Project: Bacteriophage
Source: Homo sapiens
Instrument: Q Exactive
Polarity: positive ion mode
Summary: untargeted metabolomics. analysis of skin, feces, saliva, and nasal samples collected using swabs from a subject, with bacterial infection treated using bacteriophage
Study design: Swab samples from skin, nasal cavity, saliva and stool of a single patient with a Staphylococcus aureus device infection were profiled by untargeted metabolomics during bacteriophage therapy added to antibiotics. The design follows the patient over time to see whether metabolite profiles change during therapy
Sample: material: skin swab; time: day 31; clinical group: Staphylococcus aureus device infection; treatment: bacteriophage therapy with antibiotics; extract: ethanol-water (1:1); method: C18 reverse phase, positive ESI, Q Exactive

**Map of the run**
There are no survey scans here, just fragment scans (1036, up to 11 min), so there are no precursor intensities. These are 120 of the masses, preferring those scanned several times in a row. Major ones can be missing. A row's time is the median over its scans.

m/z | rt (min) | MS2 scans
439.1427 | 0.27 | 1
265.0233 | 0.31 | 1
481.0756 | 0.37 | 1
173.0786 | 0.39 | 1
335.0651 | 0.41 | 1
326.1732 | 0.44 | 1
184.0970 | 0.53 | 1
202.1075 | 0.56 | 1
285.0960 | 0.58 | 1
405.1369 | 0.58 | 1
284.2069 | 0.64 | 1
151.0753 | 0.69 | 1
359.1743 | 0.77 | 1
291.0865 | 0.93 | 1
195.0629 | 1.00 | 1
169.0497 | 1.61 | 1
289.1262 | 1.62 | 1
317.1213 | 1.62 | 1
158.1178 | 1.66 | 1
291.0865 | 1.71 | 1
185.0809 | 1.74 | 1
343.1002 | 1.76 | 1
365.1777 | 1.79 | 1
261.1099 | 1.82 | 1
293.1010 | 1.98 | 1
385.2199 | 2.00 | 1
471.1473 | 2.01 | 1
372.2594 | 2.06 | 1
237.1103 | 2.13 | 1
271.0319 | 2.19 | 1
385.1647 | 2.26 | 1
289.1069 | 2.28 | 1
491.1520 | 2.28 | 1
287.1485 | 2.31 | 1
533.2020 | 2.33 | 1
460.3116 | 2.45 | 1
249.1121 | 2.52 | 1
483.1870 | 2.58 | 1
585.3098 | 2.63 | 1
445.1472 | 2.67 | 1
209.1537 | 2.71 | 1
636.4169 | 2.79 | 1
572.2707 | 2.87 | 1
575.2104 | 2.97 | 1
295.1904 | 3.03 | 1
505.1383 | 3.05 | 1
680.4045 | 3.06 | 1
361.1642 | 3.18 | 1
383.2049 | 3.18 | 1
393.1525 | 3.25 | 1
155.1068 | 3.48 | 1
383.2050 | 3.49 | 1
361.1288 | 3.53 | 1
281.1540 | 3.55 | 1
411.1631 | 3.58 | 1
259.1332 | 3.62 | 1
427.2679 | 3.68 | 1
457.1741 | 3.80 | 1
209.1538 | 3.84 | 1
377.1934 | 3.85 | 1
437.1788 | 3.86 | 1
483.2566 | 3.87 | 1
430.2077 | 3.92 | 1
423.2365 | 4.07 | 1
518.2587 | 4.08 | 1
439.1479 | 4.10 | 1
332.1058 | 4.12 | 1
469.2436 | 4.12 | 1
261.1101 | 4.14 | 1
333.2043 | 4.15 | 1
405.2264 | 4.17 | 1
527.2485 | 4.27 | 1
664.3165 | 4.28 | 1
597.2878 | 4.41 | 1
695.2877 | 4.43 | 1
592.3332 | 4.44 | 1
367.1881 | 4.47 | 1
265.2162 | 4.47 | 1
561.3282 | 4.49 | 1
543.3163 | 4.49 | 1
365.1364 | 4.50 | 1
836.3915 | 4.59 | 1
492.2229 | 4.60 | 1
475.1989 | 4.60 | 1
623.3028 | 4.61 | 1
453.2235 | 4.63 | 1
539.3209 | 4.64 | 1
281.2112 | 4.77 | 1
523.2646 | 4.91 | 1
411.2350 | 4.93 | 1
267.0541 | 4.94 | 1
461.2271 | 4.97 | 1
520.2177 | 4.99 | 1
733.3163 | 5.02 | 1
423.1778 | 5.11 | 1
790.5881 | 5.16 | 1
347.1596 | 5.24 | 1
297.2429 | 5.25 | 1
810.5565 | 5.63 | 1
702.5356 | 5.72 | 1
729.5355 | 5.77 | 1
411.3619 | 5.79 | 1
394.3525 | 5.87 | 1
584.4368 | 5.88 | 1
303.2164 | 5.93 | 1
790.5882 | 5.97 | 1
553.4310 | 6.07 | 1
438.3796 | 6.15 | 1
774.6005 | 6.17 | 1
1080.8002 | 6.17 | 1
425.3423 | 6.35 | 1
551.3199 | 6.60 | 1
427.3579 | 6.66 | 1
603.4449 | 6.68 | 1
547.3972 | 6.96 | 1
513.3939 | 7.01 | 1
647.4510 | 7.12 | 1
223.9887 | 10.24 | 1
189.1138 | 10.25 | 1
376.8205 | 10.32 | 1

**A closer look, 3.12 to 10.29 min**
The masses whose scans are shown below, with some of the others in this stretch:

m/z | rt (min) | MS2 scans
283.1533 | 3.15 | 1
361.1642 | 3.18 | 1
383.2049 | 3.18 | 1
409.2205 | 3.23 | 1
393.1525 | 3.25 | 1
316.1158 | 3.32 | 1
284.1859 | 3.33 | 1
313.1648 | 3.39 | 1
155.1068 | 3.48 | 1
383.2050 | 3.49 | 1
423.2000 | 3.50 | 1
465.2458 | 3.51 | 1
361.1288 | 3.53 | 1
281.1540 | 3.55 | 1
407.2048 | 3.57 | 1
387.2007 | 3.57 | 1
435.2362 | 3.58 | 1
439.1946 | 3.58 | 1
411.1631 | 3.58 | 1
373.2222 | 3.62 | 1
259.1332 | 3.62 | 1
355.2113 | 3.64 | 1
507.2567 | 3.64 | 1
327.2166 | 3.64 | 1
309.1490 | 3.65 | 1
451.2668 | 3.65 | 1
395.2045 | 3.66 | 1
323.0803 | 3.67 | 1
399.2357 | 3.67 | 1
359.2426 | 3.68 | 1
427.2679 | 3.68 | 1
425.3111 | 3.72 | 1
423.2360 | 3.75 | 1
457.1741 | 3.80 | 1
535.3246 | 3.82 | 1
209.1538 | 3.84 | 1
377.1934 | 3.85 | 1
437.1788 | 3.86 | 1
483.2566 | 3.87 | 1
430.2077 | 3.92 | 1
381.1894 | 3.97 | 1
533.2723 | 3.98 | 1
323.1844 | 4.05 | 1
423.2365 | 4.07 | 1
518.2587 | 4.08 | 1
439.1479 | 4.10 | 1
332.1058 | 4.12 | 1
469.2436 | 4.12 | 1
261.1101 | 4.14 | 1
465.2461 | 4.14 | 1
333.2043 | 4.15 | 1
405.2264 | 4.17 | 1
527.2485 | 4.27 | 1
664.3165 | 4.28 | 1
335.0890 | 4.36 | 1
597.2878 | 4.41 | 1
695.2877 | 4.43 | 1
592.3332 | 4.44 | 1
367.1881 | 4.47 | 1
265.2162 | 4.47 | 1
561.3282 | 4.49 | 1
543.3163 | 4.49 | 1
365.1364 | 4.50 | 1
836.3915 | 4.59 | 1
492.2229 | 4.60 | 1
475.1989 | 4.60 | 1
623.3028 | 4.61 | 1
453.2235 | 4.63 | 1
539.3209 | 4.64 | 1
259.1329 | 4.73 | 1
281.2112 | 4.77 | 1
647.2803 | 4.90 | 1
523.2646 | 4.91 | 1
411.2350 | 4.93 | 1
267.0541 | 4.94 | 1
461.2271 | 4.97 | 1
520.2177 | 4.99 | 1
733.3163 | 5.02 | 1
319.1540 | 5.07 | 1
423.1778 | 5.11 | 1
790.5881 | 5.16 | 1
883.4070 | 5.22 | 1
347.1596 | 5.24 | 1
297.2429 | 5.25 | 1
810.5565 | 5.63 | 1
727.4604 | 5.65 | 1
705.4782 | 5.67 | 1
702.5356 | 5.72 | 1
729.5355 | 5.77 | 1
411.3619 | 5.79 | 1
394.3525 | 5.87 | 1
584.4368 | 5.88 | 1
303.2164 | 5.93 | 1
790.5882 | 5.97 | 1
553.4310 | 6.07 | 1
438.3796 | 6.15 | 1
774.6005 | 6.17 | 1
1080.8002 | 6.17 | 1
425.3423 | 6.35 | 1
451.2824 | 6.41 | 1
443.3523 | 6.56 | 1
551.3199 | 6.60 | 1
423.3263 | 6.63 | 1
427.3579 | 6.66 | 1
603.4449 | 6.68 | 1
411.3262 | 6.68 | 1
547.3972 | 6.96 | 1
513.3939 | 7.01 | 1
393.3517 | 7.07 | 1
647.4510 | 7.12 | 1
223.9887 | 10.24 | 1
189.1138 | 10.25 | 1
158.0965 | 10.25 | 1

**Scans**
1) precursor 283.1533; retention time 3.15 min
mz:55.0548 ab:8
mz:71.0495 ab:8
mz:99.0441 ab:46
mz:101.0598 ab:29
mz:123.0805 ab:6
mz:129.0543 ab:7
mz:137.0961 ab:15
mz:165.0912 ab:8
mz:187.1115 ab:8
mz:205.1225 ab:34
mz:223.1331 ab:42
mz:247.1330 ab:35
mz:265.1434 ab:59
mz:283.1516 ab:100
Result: Precursor loses H2O to 265.1434, 2 H2O to 247.1330, C2H4O2 to 223.1331, C6H10O4 to 137.0961. Small ions: 137.0961 C9H13O+, 101.0598 C5H9O2+, 99.0441 C5H7O2+, 71.0495 C4H7O+, 55.0548 C4H7+.

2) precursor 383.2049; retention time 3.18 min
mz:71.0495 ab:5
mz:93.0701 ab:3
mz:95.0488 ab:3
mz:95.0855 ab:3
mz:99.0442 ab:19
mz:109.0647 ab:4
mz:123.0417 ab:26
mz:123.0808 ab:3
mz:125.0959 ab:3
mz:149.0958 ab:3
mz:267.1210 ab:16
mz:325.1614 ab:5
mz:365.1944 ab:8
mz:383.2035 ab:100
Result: Precursor loses H2O to 365.1944. Best ion formula, uncertain: C18H32NaO7+. This scan alone may not settle the call.
Chance of each structure for C18H32O7 [M+Na]+:
  40% Tributyl citrate, CCCCOC(=O)CC(O)(CC(=O)OCCCC)C(=O)OCCCC
  60% none of these

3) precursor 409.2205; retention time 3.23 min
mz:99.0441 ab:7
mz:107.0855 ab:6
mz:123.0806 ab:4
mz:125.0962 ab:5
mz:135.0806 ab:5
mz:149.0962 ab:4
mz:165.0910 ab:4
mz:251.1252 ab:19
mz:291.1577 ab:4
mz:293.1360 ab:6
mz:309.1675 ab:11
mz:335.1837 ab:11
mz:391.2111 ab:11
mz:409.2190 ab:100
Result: Assigned ions: 335.1837 C17H28NaO5+, 309.1675 C15H26NaO5+, 251.1252 C12H20NaO4+. C20H34NaO7+; most likely C20H34O7 as [M+Na]+. No structure assigned.
Chance of each structure for C20H34O7 [M+Na]+:
  12% oleandolide, CC1CC2(CO2)C(=O)C(C)C(O)C(C)C(C)OC(=O)C(C)C(O)C(C)C1O
  3% CCC1OC(=O)C(C)C(O)C(C)C(O)C(C)=CC(C)C(=O)CC(O)C1(C)O
  85% none of these

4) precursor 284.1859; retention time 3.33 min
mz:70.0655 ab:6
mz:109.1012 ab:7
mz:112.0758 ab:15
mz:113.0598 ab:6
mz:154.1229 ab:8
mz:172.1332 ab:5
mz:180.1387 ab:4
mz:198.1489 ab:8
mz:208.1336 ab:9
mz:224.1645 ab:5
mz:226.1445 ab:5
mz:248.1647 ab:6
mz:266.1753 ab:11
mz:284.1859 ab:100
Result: Assigned ions: 266.1753 C15H24NO3+, 208.1336 C12H18NO2+, 112.0758 C6H10NO+. Composition C15H26NO4+; not identified further.

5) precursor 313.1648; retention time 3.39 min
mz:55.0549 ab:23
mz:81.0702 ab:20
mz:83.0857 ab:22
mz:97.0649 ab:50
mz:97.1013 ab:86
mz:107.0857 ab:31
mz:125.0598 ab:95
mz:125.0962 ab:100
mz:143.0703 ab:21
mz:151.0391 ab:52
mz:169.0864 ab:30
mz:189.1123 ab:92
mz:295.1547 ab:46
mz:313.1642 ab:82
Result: Peaks explained: 125.0962 C8H13O+, 125.0598 C7H9O2+. C16H25O6+; most likely C16H24O6 as [M+H]+. No structure assigned.

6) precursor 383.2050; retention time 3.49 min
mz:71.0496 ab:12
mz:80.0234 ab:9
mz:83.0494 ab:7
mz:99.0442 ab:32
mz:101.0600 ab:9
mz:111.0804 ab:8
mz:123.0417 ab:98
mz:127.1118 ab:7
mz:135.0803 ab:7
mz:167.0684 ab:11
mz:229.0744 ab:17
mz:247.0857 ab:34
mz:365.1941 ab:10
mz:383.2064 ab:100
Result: Precursor loses H2O to 365.1941. Best ion formula, uncertain: C18H32NaO7+. This ion alone may not settle the call.

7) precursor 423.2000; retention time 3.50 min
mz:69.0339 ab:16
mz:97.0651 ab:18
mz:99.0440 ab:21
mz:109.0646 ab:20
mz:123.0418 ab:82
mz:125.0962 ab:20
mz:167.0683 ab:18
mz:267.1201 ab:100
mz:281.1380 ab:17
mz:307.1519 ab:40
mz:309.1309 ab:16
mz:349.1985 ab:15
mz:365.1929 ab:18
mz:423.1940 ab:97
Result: Best ion formula, uncertain: C20H32NaO8+. This ion alone may not settle the call.

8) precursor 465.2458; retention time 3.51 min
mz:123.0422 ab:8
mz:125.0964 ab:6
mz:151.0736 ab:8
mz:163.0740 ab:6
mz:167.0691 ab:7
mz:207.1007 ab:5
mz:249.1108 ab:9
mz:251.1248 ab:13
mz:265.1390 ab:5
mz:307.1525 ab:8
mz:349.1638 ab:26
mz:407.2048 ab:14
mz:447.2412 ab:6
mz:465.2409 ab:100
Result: Small ions: 125.0964 C8H13O+.

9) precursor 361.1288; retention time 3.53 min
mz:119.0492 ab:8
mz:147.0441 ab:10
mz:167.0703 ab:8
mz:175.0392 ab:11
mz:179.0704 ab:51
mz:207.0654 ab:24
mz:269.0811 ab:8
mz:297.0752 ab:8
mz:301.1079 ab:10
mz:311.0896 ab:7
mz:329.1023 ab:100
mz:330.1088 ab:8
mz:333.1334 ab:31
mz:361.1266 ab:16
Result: Precursor loses CO to 333.1334, CH4O to 329.1023, C2H4O2 to 301.1079. Assigned product ions: 333.1334 C18H21O6+, 329.1023 C18H17O6+, 301.1079 C17H17O5+, 207.0654 C11H11O4+, 179.0704 C10H11O3+, 175.0392 C10H7O3+. C19H21O7+; most likely C19H20O7 as [M+H]+. No structure assigned.

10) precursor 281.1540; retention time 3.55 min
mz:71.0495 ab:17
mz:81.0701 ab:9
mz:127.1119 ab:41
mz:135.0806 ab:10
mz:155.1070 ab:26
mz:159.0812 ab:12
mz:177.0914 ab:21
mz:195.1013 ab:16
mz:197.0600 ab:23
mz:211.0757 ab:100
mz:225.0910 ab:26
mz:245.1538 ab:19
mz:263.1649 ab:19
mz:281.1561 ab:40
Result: Precursor loses C4H8 to 225.0910. Fragment formulas: 225.0910 C15H13O2+, 211.0757 C14H11O2+, 197.0600 C13H9O2+, 177.0914 C11H13O2+, 155.1070 C9H15O2+, 127.1119 C8H15O+. Best ion formula, uncertain: C19H21O2+.
Chance of each structure for C19H20O2 [M+H]+:
  33% 4-O-Methylhonokiol, C=CCc1ccc(O)c(-c2ccc(OC)c(CC=C)c2)c1
  67% none of these

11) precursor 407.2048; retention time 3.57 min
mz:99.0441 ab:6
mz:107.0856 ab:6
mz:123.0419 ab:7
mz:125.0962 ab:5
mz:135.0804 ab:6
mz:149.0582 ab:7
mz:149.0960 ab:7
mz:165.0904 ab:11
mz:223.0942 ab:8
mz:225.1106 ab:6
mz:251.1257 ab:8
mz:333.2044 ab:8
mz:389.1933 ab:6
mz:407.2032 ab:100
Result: Precursor loses H2O to 389.1933, C2H2O3 to 333.2044. Best ion formula, uncertain: C20H32NaO7+. This scan alone may not settle the call.

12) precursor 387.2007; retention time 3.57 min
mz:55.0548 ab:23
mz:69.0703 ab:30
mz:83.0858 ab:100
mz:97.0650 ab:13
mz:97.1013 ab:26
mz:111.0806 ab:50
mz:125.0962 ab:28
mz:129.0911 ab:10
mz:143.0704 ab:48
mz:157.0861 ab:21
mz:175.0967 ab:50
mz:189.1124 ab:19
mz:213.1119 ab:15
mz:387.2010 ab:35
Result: Best ion formula, uncertain: C19H31O8+.

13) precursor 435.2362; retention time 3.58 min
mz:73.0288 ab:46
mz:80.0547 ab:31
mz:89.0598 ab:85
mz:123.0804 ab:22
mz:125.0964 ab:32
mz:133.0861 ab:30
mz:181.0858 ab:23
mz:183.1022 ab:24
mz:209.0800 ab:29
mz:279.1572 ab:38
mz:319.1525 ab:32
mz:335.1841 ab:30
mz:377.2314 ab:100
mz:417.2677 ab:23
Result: Small ions: 133.0861 C6H13O3+, 125.0964 C8H13O+, 123.0804 C8H11O+, 89.0598 C4H9O2+, 73.0288 C3H5O2+. Commonly read as 133.0861 (polyethylene glycol unit), 89.0598 (polyethylene glycol unit), though other structures fit.

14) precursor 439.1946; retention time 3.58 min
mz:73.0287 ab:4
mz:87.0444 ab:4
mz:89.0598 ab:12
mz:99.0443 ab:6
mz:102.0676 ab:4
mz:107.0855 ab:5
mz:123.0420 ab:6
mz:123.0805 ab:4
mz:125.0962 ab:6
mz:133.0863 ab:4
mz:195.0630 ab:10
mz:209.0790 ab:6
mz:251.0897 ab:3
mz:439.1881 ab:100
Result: Small ions: 133.0863 C6H13O3+, 125.0962 C8H13O+, 107.0855 C8H11+, 99.0443 C5H7O2+, 89.0598 C4H9O2+. Commonly read as 133.0863 (polyethylene glycol unit), 89.0598 (polyethylene glycol unit), though other structures fit. Formula candidates: C20H32NaO9+ 0.12.

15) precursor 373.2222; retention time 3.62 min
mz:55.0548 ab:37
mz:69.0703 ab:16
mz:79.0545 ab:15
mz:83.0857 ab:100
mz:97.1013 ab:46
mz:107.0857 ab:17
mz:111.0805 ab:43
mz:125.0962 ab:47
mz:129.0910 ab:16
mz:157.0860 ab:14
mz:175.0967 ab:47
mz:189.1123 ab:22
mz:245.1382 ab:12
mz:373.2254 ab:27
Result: Fragment formulas: 175.0967 C8H15O4+, 125.0962 C8H13O+, 83.0857 C6H11+. Best ion formula, uncertain: C19H33O7+.

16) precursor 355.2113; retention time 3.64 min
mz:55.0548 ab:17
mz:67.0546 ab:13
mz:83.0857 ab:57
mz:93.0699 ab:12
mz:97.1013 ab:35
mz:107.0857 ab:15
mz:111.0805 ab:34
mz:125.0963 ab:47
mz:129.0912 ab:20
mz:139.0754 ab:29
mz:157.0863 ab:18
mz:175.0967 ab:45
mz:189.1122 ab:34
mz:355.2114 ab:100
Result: Fragments: 175.0967 C8H15O4+, 125.0963 C8H13O+, 83.0857 C6H11+. Best ion formula, uncertain: C19H31O6+.

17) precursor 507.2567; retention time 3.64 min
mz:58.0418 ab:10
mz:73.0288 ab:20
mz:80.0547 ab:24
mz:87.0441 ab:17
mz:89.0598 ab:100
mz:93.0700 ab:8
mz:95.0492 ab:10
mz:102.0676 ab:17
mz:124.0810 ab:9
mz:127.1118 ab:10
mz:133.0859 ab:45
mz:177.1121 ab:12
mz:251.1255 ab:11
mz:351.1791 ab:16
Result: Small ions: 133.0859 C6H13O3+, 127.1118 C8H15O+, 89.0598 C4H9O2+, 87.0441 C4H7O2+, 73.0288 C3H5O2+. Commonly read as 133.0859 (polyethylene glycol unit), 89.0598 (polyethylene glycol unit), though other structures fit. Formula candidates: C25H40NaO9+ 0.28.

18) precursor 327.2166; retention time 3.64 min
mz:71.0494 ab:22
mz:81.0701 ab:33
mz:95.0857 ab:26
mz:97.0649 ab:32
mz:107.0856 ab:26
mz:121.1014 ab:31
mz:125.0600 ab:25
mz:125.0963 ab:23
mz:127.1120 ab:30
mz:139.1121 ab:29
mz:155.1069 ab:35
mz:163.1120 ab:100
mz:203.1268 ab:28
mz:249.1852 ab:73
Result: Peaks explained: 249.1852 C16H25O2+, 163.1120 C11H15O+. C18H31O5+; most likely C18H30O5 as [M+H]+. No structure assigned.

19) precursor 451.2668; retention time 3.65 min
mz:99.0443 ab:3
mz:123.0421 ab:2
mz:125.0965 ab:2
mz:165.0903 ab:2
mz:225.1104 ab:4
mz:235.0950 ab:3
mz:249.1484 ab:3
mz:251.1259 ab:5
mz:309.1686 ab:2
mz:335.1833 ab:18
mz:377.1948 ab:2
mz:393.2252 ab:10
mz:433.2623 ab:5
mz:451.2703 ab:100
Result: Small ions: 125.0965 C8H13O+, 99.0443 C5H7O2+. Formula candidates: C23H40NaO7+ 0.25.

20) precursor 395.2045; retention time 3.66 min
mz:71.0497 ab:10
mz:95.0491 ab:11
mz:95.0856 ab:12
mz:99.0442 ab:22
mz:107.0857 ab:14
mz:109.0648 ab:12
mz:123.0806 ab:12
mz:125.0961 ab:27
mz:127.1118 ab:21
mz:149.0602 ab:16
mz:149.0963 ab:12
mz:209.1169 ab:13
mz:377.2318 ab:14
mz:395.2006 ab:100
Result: Small ions: 149.0963 C10H13O+, 127.1118 C8H15O+, 125.0961 C8H13O+, 107.0857 C8H11+, 99.0442 C5H7O2+. Formula candidates: C19H32NaO7+ 0.39.

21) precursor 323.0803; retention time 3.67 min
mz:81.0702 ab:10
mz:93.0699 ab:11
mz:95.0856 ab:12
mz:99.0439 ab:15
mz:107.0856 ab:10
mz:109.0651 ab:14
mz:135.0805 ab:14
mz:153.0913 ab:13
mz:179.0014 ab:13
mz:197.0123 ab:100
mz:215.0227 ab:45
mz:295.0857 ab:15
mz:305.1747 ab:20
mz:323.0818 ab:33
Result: Likely metal adduct ion. This scan alone may not settle the call.

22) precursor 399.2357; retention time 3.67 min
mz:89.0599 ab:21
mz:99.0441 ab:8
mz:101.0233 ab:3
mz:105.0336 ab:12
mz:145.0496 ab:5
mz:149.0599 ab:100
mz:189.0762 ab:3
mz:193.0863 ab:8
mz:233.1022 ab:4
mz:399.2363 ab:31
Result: C19H36NaO7+; most likely C19H36O7 as [M+Na]+. No structure assigned. This scan alone may not settle the call.

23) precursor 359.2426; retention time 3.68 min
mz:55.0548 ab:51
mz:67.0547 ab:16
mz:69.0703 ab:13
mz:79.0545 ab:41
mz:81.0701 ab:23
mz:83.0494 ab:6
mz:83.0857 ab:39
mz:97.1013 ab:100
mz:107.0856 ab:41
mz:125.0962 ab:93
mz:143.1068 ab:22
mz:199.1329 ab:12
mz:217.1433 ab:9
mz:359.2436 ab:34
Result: Small ions: 125.0962 C8H13O+, 107.0856 C8H11+, 97.1013 C7H13+, 83.0857 C6H11+, 79.0545 C6H7+.

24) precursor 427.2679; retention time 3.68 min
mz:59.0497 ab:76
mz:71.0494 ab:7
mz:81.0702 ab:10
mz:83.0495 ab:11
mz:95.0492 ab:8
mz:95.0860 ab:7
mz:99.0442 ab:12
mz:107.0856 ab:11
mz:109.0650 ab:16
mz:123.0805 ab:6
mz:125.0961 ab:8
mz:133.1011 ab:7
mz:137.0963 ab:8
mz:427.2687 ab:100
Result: Best ion formula, uncertain: C23H39O7+. This ion alone may not settle the call.

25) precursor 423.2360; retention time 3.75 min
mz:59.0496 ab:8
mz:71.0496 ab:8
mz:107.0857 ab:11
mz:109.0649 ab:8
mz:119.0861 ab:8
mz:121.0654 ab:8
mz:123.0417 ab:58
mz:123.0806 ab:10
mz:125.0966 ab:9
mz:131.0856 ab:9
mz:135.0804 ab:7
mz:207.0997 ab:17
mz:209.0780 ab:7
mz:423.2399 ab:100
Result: Small ions: 131.0856 C10H11+, 125.0966 C8H13O+, 123.0806 C8H11O+, 107.0857 C8H11+, 59.0496 C3H7O+. Formula candidates: C21H36NaO7+ 0.41.

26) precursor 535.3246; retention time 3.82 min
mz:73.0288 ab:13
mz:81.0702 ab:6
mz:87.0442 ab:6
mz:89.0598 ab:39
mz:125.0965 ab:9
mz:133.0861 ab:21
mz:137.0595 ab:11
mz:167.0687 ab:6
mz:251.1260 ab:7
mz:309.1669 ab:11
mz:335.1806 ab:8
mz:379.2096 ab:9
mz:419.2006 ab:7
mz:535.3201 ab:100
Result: Small ions: 133.0861 C6H13O3+, 125.0965 C8H13O+, 89.0598 C4H9O2+, 87.0442 C4H7O2+, 73.0288 C3H5O2+. Commonly read as 133.0861 (polyethylene glycol unit), 89.0598 (polyethylene glycol unit), though other structures fit.

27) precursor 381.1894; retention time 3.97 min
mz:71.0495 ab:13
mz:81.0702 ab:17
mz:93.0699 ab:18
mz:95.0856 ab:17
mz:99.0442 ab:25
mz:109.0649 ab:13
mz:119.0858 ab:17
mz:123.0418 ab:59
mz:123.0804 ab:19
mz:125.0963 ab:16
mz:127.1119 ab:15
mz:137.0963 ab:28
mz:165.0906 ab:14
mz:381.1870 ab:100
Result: Small ions: 137.0963 C9H13O+, 123.0804 C8H11O+, 99.0442 C5H7O2+, 95.0856 C7H11+, 93.0699 C7H9+.

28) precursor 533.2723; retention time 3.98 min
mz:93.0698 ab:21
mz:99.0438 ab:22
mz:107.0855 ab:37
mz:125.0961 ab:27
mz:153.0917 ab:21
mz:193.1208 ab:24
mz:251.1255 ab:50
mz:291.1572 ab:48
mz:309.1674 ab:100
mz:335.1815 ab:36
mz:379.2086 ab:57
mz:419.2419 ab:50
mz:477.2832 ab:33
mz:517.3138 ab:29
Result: Best ion formula, uncertain: C24H41N2O11+. This ion alone may not settle the call.

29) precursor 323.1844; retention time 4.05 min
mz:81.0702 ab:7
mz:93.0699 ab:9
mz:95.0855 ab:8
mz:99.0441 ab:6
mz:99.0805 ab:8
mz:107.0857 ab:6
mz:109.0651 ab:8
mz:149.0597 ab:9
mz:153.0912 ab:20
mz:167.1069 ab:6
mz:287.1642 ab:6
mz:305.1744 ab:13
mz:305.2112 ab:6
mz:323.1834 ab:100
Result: Precursor loses H2O to 305.1744, 2 H2O to 287.1642. Small ions: 153.0912 C9H13O2+, 109.0651 C7H9O+, 99.0805 C6H11O+, 95.0855 C7H11+, 93.0699 C7H9+.

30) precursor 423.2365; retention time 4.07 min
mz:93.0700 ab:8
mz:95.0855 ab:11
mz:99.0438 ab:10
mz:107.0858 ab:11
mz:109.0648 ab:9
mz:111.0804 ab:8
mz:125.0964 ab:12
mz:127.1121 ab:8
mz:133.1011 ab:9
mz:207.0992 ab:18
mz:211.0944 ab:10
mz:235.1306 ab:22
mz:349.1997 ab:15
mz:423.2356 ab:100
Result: Assigned product ions: 349.1997 C18H30NaO5+, 235.1306 C12H20NaO3+, 207.0992 C10H16NaO3+. C21H36NaO7+; most likely C21H36O7 as [M+Na]+. No structure assigned.

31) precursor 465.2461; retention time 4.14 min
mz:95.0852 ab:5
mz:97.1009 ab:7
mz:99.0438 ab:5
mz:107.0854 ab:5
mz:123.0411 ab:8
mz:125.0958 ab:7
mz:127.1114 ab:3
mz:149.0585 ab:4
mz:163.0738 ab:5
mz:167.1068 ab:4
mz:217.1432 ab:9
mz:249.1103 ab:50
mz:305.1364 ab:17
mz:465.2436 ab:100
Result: Fragments: 305.1364 C15H22NaO5+, 249.1103 C12H18NaO4+. C23H38NaO8+; most likely C23H38O8 as [M+Na]+. No structure assigned.

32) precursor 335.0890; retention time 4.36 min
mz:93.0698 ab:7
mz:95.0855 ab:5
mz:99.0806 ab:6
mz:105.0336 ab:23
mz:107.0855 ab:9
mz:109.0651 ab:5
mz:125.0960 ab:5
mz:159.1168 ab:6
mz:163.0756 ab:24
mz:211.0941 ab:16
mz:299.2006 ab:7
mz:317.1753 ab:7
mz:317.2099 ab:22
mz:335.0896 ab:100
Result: Composition C18H16NaO5+; not identified further. This ion alone may not settle the call.

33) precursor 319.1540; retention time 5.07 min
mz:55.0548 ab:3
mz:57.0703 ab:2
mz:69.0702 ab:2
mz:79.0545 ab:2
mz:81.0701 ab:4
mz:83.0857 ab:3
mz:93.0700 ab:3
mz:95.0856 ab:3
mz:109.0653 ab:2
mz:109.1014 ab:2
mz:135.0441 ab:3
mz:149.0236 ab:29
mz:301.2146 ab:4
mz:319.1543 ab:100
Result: Composition C18H23O5+; not identified further.

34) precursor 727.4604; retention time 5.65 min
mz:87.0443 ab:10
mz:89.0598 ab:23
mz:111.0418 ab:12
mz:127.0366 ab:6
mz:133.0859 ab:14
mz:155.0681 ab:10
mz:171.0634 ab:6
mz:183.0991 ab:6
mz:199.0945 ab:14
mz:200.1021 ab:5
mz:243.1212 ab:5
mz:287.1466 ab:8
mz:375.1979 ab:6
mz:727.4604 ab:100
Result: Assigned product ions: 199.0945 C8H16NaO4+, 155.0681 C6H12NaO3+, 133.0859 C6H13O3+, 111.0418 C4H8NaO2+, 89.0598 C4H9O2+, 87.0443 C4H7O2+. C37H68NaO12+; most likely C37H68O12 as [M+Na]+. No structure assigned.
Chance of each structure for C37H68O12 [M+Na]+:
  11% CCCCCCC(C)(C)c1ccc(OCCOCCOCCOCCOCCOCCOCCOCCOCCOCCOCCO)cc1
  11% CCCCCCCCCc1ccc(OCCOCCOCCOCCOCCOCCOCCOCCOCCOCCOCCO)cc1
  78% none of these

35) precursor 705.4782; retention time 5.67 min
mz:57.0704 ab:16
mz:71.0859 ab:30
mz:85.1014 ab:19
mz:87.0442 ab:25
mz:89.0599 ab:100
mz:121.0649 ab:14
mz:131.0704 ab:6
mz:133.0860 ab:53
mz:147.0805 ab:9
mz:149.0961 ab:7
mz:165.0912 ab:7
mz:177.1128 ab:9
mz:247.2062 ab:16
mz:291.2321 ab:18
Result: Comes out with scan 34, and the two masses fit one molecule, C37H68O12, as [M+Na]+ there and [M+H]+ here. Tentatively CCCCCCCCCc1ccc(OCCOCCOCCOCCOCCOCCOCCOCCOCCOCCOCCO)cc1 or a related isomer (C37H68O12, [M+H]+).
Chance of each structure for C37H68O12 [M+H]+:
  30% CCCCCCCCCc1ccc(OCCOCCOCCOCCOCCOCCOCCOCCOCCOCCOCCO)cc1
  70% none of these

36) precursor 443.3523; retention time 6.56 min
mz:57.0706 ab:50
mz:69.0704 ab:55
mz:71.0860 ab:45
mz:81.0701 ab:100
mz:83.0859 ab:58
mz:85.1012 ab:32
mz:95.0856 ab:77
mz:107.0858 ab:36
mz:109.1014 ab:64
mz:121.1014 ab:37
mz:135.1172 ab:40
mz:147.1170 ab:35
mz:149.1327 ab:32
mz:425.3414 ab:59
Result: Fragments: 425.3414 C29H45O2+, 109.1014 C8H13+, 95.0856 C7H11+, 83.0859 C6H11+, 81.0701 C6H9+, 69.0704 C5H9+. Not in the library, but it fragments like FA 22:1 offset by +104.0262 = +C7H4O. Likely C29H46O3, observed as [M+H]+. The formula is firmer than the structure.

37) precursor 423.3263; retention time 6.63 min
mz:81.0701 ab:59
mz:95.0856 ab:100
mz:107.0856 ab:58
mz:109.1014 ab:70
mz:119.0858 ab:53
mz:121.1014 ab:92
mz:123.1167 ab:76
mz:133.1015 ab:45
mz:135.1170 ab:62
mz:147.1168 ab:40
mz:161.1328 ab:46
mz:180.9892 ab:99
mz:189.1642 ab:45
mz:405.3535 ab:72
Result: Composition C29H43O2+; not identified further. This ion alone may not settle the call.

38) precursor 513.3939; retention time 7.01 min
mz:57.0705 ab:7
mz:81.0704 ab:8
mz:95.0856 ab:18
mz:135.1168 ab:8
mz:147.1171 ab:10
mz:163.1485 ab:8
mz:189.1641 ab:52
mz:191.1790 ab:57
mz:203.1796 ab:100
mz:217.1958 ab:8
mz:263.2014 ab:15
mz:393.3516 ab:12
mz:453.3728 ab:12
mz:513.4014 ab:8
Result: Assigned ions: 203.1796 C15H23+, 191.1790 C14H23+, 189.1641 C14H21+. Composition C33H53O4+; not identified further. Likely class: Prenol lipids.

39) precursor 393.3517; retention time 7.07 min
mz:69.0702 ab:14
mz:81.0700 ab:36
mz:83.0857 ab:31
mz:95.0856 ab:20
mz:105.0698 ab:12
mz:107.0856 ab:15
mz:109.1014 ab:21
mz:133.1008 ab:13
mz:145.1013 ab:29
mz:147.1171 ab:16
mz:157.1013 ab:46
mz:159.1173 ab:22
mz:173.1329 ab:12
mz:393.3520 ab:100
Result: Composition C29H45+; not identified further. This ion alone may not settle the call.

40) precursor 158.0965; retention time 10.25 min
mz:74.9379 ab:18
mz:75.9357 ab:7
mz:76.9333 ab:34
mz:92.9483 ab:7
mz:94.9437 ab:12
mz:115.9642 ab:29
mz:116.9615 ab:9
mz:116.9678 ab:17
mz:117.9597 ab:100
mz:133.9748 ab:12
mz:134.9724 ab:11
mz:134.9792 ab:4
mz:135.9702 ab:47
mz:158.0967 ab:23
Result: Likely inorganic or metal-containing ion.

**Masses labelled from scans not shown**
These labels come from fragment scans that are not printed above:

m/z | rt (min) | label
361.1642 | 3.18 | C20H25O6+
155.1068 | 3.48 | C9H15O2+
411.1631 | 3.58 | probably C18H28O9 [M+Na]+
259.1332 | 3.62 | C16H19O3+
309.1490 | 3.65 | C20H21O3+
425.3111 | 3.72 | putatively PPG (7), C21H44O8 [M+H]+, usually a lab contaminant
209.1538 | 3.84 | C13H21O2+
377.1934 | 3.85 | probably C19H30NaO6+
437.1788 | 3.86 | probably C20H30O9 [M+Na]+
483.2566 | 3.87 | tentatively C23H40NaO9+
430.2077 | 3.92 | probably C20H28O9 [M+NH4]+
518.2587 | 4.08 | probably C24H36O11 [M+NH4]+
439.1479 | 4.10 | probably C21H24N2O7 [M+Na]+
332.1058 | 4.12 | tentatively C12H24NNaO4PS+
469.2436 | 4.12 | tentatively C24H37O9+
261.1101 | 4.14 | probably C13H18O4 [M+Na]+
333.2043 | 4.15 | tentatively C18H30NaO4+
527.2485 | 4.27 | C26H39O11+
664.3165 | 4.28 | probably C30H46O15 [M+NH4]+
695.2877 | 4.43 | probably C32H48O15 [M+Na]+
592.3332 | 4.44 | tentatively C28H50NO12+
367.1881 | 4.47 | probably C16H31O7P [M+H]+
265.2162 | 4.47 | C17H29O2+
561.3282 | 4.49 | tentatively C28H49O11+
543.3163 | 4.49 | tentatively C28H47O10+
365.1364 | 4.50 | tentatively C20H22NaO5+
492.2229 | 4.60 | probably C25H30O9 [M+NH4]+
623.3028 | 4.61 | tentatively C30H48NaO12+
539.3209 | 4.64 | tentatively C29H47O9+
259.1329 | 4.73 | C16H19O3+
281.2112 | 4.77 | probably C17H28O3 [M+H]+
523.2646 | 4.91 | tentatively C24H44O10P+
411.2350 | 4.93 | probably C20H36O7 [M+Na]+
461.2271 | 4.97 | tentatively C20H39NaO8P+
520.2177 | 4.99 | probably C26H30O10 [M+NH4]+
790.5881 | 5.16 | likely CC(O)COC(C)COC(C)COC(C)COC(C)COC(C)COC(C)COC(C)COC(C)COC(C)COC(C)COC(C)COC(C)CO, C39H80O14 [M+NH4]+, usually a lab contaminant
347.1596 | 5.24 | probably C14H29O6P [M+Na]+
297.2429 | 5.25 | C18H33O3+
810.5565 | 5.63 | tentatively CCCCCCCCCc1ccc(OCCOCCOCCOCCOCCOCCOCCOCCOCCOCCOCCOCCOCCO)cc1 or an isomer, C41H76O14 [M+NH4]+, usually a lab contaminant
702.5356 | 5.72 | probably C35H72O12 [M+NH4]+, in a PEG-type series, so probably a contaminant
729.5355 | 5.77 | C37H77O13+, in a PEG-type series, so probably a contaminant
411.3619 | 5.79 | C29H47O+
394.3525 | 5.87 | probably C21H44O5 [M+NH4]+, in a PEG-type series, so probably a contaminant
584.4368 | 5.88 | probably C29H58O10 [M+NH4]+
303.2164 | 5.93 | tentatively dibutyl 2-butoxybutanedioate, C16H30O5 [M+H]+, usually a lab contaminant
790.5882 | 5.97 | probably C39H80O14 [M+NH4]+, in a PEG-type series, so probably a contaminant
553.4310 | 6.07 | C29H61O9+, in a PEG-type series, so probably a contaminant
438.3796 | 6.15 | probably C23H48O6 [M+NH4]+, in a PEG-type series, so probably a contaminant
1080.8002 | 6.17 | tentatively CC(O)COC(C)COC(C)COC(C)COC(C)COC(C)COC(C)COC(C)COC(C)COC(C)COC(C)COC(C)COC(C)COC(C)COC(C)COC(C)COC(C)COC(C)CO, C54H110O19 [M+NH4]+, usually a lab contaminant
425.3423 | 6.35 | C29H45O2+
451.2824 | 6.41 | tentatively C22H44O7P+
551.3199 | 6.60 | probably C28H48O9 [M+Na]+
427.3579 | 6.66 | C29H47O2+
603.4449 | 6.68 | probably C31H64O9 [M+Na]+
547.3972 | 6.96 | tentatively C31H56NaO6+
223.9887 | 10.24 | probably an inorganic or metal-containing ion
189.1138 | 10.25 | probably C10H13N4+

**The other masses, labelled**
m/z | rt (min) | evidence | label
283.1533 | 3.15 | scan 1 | unassigned
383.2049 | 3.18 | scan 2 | tentatively C18H32NaO7+
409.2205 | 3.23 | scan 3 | probably C20H34O7 [M+Na]+
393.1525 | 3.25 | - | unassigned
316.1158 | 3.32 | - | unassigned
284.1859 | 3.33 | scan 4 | C15H26NO4+
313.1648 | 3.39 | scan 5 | probably C16H24O6 [M+H]+
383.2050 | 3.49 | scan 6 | tentatively C18H32NaO7+
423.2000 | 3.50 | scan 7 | tentatively C20H32NaO8+
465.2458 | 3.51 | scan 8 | unassigned
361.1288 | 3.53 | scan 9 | probably C19H20O7 [M+H]+
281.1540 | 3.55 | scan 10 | tentatively C19H21O2+
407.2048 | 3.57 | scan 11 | tentatively C20H32NaO7+
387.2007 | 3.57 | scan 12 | tentatively C19H31O8+
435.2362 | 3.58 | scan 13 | unassigned
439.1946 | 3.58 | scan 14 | unassigned
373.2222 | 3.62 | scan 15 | tentatively C19H33O7+
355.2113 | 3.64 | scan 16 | tentatively C19H31O6+
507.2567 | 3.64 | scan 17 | unassigned
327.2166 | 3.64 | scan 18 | probably C18H30O5 [M+H]+
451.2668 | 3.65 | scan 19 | unassigned
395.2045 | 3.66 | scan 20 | unassigned
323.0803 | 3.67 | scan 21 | probably a metal adduct ion
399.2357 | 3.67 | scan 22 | probably C19H36O7 [M+Na]+
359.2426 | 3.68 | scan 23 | unassigned
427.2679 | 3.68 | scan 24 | tentatively C23H39O7+
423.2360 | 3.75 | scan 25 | unassigned
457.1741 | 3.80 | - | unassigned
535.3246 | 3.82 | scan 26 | unassigned
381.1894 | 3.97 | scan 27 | unassigned
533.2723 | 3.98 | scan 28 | tentatively C24H41N2O11+
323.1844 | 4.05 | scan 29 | unassigned
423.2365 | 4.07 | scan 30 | probably C21H36O7 [M+Na]+
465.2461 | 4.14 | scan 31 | probably C23H38O8 [M+Na]+
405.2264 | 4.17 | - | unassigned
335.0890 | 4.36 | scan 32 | probably C18H16NaO5+
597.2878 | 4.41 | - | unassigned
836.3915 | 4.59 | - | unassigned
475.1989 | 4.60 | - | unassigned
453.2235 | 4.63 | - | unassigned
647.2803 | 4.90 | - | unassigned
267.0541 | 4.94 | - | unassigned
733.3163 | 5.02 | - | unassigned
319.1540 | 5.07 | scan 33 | C18H23O5+
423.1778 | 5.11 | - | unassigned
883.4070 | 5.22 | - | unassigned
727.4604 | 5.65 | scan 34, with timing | probably [M+Na]+ of the molecule that gives 705.4782 (C37H68O12), usually a lab contaminant
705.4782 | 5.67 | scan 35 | tentatively CCCCCCCCCc1ccc(OCCOCCOCCOCCOCCOCCOCCOCCOCCOCCOCCO)cc1 or an isomer, C37H68O12 [M+H]+, usually a lab contaminant
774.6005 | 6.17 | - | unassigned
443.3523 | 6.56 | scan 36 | probably C29H46O3 [M+H]+
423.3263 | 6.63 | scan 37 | probably C29H43O2+
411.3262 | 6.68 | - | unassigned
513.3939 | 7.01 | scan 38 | C33H53O4+
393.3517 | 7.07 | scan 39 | probably C29H45+
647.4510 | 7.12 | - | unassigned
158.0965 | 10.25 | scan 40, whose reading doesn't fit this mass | unassigned

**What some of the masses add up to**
- At 5.67 min, 2 masses probably come from one molecule, tentatively CCCCCCCCCc1ccc(OCCOCCOCCOCCOCCOCCOCCOCCOCCOCCOCCO)cc1 or an isomer (C37H68O12), usually a lab contaminant: 705.4782 [M+H]+ and 727.4604 [M+Na]+.